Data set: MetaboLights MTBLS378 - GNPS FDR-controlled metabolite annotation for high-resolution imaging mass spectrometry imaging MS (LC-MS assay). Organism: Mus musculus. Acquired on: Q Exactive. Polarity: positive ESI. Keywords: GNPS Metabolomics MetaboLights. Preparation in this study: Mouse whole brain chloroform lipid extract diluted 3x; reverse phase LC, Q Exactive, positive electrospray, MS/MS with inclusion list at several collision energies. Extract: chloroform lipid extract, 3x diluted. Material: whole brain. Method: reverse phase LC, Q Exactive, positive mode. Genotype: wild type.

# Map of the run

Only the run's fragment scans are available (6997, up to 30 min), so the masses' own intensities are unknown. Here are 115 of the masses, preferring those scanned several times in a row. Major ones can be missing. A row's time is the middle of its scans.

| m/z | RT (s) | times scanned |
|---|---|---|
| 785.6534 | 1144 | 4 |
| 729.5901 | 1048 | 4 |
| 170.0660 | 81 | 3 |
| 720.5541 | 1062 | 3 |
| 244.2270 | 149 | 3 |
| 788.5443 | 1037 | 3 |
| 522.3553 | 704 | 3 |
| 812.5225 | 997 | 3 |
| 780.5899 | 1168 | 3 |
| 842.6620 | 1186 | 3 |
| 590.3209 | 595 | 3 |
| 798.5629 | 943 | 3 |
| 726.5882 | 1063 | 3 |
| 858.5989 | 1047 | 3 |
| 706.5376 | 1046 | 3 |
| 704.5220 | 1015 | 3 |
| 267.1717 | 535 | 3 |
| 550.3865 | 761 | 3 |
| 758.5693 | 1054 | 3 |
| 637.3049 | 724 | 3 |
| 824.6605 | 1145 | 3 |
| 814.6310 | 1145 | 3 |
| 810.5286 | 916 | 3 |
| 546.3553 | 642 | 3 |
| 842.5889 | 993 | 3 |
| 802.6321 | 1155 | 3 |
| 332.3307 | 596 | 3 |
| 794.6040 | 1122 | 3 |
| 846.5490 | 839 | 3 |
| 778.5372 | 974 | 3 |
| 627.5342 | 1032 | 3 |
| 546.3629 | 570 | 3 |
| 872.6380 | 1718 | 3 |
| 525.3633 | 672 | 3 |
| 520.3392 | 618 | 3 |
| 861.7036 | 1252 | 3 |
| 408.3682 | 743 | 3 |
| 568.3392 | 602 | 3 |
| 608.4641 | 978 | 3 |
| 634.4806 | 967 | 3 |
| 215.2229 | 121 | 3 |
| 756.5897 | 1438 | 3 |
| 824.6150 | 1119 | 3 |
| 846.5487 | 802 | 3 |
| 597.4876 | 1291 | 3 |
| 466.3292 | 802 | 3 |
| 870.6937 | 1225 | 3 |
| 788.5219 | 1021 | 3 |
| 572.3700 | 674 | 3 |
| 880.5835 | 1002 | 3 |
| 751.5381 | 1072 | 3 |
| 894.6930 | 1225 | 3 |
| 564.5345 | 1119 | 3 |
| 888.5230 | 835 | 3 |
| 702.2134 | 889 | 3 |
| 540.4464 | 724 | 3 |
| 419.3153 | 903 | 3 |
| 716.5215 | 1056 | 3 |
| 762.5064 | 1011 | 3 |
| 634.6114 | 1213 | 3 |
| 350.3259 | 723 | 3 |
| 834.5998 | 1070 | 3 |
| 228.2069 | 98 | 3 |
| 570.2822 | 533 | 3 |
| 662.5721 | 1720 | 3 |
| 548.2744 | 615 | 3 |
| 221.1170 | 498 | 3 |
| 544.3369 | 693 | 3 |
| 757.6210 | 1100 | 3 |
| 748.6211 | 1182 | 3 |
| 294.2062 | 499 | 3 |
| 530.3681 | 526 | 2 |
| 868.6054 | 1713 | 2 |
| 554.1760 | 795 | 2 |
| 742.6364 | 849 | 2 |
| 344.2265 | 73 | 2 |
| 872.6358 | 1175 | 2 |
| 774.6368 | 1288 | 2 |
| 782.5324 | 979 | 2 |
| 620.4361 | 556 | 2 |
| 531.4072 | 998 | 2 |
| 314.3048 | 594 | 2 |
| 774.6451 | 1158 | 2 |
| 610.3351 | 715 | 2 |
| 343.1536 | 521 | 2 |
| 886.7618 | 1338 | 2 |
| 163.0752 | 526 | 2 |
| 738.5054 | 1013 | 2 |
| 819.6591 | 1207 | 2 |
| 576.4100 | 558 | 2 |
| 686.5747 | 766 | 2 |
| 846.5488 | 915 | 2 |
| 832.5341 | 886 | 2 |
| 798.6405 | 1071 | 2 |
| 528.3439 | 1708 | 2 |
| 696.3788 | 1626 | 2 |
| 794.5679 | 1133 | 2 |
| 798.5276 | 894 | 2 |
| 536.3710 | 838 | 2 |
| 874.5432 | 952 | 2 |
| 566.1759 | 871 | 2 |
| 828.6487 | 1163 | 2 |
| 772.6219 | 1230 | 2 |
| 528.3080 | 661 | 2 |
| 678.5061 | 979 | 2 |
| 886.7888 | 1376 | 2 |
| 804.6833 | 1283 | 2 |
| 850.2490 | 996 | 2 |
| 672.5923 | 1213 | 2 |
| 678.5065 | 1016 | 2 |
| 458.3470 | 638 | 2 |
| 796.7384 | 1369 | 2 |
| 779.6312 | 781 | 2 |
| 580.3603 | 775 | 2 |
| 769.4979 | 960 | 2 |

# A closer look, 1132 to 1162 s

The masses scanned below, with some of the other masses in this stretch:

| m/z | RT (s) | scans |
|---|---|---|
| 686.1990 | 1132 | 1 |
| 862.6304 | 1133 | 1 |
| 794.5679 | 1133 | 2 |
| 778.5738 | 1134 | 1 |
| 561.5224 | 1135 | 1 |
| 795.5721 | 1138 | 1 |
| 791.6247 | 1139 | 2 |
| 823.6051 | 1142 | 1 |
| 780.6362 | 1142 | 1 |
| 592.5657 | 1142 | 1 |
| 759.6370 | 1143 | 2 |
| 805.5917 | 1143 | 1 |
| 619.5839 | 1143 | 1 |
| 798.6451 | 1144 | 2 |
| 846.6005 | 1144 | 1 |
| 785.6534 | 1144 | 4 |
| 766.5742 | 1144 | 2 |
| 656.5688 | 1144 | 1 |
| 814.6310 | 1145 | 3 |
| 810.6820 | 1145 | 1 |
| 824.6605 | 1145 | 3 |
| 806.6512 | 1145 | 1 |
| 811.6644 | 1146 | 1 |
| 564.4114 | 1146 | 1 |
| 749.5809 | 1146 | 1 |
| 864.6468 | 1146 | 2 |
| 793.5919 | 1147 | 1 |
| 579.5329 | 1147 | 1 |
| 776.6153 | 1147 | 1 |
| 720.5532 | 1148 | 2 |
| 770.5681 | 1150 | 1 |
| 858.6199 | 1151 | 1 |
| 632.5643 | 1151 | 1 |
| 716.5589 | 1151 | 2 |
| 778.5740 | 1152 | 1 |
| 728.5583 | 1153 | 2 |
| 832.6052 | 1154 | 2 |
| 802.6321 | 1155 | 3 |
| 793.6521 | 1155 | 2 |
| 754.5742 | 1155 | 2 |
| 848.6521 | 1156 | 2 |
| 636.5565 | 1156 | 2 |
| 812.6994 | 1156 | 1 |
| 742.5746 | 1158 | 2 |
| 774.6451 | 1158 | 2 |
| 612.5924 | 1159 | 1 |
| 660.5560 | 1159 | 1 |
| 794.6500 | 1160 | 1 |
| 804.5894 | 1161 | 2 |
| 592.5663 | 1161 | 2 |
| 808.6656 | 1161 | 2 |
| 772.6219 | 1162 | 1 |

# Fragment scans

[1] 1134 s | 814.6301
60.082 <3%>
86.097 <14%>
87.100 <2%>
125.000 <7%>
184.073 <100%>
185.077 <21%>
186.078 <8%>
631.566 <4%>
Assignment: phosphatidylcholine; PC 38:2; C46H88NO8P; [M+H]+. Sum composition; the individual chains are not resolved.

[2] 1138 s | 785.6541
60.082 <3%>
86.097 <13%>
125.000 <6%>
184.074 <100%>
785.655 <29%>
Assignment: Lipid: SM 40:2;O2 (C45H89N2O6P, [M+H]+). Sum composition; the individual chains are not resolved.

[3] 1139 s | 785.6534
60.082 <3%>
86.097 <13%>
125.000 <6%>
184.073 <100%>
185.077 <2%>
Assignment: Level 3: SM 40:2;O2 | C45H89N2O6P | [M+H]+.

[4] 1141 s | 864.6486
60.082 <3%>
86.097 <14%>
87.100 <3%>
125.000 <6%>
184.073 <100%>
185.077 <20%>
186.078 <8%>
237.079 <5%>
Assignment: PC 42:5, C50H90NO8P, [M+H]+; phosphatidylcholine by its class-specific fragments.

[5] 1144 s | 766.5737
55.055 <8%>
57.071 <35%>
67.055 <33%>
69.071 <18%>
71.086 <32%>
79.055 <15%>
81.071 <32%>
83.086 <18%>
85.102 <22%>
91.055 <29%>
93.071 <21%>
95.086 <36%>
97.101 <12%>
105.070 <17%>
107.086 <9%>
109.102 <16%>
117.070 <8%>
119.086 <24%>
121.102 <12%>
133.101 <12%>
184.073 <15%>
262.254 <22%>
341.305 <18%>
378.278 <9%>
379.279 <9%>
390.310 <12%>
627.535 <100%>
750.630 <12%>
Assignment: Ion formula probably C44H81NO7P+. A better scan would help confirm this. Confidence 0.69.

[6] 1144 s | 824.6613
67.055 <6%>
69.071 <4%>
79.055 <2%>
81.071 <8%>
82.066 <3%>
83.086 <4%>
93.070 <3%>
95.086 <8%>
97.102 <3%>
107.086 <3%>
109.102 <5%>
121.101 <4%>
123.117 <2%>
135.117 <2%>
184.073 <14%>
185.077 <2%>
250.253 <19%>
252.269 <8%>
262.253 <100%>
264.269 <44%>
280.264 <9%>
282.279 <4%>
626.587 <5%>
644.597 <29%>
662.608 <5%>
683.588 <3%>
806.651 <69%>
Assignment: C48H90NO9+; most likely C48H89NO9 as [M+H]+. No structure assigned. Confidence 0.95.

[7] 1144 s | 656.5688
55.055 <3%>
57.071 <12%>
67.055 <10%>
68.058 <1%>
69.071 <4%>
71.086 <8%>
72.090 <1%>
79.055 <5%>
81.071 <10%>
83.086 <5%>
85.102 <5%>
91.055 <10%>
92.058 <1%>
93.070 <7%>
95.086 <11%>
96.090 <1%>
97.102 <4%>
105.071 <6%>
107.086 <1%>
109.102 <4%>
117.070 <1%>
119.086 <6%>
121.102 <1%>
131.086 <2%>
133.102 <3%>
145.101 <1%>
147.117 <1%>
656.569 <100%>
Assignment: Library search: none. No confident formula. Low-mass fragments fit 95.086 C7H11+, 91.055 C7H7+, 81.071 C6H9+, 67.055 C5H7+, 57.071 C4H9+.

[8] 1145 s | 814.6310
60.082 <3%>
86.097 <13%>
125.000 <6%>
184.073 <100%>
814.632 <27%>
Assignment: Level 3: PC 38:2 | C46H88NO8P | [M+H]+. Sum composition; the individual chains are not resolved.

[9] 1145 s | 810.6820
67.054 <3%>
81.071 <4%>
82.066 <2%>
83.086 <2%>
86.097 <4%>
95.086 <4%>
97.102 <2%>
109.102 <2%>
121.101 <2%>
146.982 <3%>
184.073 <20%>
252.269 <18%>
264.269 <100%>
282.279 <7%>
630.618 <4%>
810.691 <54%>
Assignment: HexCer 18:1;O2/24:1, C48H91NO8, [M+H]+; hexosylceramide by its class-specific fragments. Double-bond positions are not determined.

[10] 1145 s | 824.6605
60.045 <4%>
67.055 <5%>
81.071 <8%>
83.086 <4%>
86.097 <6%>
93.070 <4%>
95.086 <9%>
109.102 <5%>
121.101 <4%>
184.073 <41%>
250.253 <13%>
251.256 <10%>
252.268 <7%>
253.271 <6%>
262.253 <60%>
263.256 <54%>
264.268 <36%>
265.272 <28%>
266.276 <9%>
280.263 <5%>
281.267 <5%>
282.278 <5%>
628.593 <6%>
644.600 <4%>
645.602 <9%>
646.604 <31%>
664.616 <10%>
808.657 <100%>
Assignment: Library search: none. No confident formula. Low-mass fragments fit 109.102 C8H13+, 95.086 C7H11+, 86.097 C5H12N+, 81.071 C6H9+.

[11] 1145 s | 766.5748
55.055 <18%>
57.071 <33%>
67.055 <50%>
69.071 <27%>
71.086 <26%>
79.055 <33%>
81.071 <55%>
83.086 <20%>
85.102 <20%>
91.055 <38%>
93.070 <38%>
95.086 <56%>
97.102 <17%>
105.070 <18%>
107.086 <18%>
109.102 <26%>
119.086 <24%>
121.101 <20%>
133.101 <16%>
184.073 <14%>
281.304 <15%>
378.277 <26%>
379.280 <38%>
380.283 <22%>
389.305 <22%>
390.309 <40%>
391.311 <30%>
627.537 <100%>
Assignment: Ion formula probably C44H81NO7P+. A better scan would help confirm this. Confidence 0.65.

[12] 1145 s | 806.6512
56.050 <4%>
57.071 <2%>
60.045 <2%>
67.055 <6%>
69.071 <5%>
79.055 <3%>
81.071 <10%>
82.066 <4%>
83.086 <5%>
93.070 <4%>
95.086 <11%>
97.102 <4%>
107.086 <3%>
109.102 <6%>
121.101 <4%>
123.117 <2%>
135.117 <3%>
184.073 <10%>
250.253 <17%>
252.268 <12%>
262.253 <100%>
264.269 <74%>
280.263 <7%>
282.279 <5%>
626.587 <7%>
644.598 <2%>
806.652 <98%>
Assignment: Appears at about the same time as scan 6, and the two masses fit one molecule, C48H89NO9, as [M+H]+ there and [M+H-H2O]+ here. Without that clue: A weak lead: HexCer 42:4;O2, C48H87NO8, [M+H]+. Confidence 0.51.

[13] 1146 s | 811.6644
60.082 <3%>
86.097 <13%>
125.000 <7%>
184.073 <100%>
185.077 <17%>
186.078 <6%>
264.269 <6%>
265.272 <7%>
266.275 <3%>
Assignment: sphingomyelin; SM 42:3;O2; C47H91N2O6P; [M+H]+. Only the total of carbons and double bonds is known.

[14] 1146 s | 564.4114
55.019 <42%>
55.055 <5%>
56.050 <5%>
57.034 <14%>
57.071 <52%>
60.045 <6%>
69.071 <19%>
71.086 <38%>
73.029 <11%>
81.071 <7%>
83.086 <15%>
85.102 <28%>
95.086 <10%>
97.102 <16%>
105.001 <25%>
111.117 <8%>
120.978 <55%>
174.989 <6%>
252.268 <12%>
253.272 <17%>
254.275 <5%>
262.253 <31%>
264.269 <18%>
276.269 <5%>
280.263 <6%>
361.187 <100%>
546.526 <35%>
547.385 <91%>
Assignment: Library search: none. No confident formula. Low-mass fragments fit 97.102 C7H13+, 85.102 C6H13+, 83.086 C6H11+, 71.086 C5H11+, 69.071 C5H9+.

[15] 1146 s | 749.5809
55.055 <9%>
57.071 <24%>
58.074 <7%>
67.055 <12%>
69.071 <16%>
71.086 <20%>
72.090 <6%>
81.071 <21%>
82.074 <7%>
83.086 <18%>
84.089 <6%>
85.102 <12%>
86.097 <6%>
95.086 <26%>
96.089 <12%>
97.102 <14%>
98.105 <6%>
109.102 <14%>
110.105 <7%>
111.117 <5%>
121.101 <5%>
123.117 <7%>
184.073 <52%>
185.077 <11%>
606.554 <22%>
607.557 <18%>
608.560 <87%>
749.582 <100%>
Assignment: Ion formula probably C40H82N2O8P+. Confidence 0.51.

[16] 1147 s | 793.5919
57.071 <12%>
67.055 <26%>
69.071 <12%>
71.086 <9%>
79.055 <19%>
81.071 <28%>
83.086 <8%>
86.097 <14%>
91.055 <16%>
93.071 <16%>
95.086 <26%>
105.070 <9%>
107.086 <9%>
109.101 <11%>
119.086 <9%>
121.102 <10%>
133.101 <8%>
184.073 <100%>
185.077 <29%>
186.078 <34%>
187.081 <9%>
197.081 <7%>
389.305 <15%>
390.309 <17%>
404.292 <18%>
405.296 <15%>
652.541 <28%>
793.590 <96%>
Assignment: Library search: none. No confident formula. Low-mass fragments fit 95.086 C7H11+, 93.071 C7H9+, 81.071 C6H9+, 79.055 C6H7+, 67.055 C5H7+.

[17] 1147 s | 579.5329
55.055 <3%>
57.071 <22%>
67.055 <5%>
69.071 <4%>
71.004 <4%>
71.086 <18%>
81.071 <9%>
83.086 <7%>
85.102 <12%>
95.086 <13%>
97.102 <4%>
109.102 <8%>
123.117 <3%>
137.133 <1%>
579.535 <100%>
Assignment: Ion formula C37H71O4+; adduct and structure open. Confidence 1.00.

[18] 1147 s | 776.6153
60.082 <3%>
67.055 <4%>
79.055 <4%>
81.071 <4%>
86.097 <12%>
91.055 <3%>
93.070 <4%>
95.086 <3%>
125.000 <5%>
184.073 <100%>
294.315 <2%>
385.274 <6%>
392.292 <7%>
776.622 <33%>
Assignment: Lipid: PC 35:0 (C43H86NO8P, [M+H]+). Sum composition; the individual chains are not resolved.

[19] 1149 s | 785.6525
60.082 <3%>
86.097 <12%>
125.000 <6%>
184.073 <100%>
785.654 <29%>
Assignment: [M+H]+ of SM 40:2;O2, C45H89N2O6P (rule-based lipid annotation).

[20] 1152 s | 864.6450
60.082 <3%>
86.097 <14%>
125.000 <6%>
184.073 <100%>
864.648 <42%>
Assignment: PC 42:5, C50H90NO8P, [M+H]+; phosphatidylcholine by its class-specific fragments.

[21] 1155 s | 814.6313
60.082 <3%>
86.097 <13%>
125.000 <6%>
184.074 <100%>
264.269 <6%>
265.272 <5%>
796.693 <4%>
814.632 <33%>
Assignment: PC 38:2, C46H88NO8P, [M+H]+; phosphatidylcholine by its class-specific fragments.

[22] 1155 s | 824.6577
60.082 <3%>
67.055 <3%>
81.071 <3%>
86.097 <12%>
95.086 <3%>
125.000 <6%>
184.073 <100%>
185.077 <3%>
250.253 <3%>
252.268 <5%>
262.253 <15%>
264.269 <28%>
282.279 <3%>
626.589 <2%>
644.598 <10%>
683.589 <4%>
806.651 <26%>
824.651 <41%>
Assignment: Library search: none. No confident formula. Neutral losses: H2O to 806.651, C6H12O6 to 644.598. Low-mass fragments fit 86.097 C5H12N+.

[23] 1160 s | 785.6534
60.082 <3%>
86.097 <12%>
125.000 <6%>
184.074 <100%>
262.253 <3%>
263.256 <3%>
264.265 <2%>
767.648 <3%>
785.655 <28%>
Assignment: Lipid: SM 40:2;O2 (C45H89N2O6P, [M+H]+). Sum composition; the individual chains are not resolved.

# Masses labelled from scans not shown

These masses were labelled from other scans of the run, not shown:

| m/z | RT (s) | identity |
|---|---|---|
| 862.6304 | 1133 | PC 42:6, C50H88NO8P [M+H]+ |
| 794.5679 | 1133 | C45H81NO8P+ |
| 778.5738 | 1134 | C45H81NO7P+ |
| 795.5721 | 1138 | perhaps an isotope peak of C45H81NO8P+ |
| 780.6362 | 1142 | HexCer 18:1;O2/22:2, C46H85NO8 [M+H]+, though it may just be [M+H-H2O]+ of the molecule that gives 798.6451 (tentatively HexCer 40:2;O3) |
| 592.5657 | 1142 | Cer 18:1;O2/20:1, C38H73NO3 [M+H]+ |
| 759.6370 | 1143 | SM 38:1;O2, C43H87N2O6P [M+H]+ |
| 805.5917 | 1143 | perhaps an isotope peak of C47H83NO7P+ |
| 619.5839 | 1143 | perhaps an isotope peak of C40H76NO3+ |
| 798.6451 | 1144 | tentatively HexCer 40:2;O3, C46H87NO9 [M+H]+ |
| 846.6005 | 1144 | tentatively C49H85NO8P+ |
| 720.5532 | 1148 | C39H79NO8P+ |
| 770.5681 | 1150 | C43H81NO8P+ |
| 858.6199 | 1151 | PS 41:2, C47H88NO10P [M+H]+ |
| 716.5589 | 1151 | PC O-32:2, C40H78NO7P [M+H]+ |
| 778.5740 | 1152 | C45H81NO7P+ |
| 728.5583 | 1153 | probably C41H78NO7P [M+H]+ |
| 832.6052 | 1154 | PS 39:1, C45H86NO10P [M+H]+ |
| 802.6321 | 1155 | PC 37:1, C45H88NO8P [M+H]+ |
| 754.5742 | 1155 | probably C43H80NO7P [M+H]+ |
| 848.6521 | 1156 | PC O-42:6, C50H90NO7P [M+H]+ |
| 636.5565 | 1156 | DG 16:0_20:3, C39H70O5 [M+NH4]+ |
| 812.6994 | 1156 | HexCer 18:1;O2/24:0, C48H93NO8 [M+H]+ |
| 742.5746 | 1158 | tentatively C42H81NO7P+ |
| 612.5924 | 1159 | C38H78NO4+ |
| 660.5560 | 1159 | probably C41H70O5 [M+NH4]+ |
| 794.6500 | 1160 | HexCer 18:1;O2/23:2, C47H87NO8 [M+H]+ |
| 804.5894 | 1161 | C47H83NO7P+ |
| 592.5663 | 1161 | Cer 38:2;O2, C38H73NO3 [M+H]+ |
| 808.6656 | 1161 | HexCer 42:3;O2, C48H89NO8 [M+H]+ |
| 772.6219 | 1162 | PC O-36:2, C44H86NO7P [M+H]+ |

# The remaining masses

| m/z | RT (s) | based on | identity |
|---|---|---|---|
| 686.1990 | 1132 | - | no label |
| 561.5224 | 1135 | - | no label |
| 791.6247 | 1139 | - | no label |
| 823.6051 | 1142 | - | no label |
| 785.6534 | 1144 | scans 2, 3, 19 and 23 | SM 40:2;O2, C45H89N2O6P [M+H]+ |
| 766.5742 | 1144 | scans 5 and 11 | tentatively C44H81NO7P+ |
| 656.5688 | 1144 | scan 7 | no label |
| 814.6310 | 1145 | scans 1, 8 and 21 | PC 38:2, C46H88NO8P [M+H]+ |
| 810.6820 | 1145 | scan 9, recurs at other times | HexCer 18:1;O2/24:1, C48H91NO8 [M+H]+ (perhaps background, or a peak's tail) |
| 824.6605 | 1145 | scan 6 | probably C48H89NO9 [M+H]+ |
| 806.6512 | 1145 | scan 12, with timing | tentatively HexCer 42:4;O2, C48H87NO8 [M+H]+, though it may just be [M+H-H2O]+ of the molecule that gives 824.6605 (C48H89NO9) |
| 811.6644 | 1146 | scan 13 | SM 42:3;O2, C47H91N2O6P [M+H]+ |
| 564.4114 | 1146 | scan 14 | no label |
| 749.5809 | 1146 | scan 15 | tentatively C40H82N2O8P+ |
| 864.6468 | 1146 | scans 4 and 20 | PC 42:5, C50H90NO8P [M+H]+ |
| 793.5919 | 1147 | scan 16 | no label |
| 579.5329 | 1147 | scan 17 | C37H71O4+ |
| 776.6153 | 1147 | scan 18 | PC 35:0, C43H86NO8P [M+H]+ |
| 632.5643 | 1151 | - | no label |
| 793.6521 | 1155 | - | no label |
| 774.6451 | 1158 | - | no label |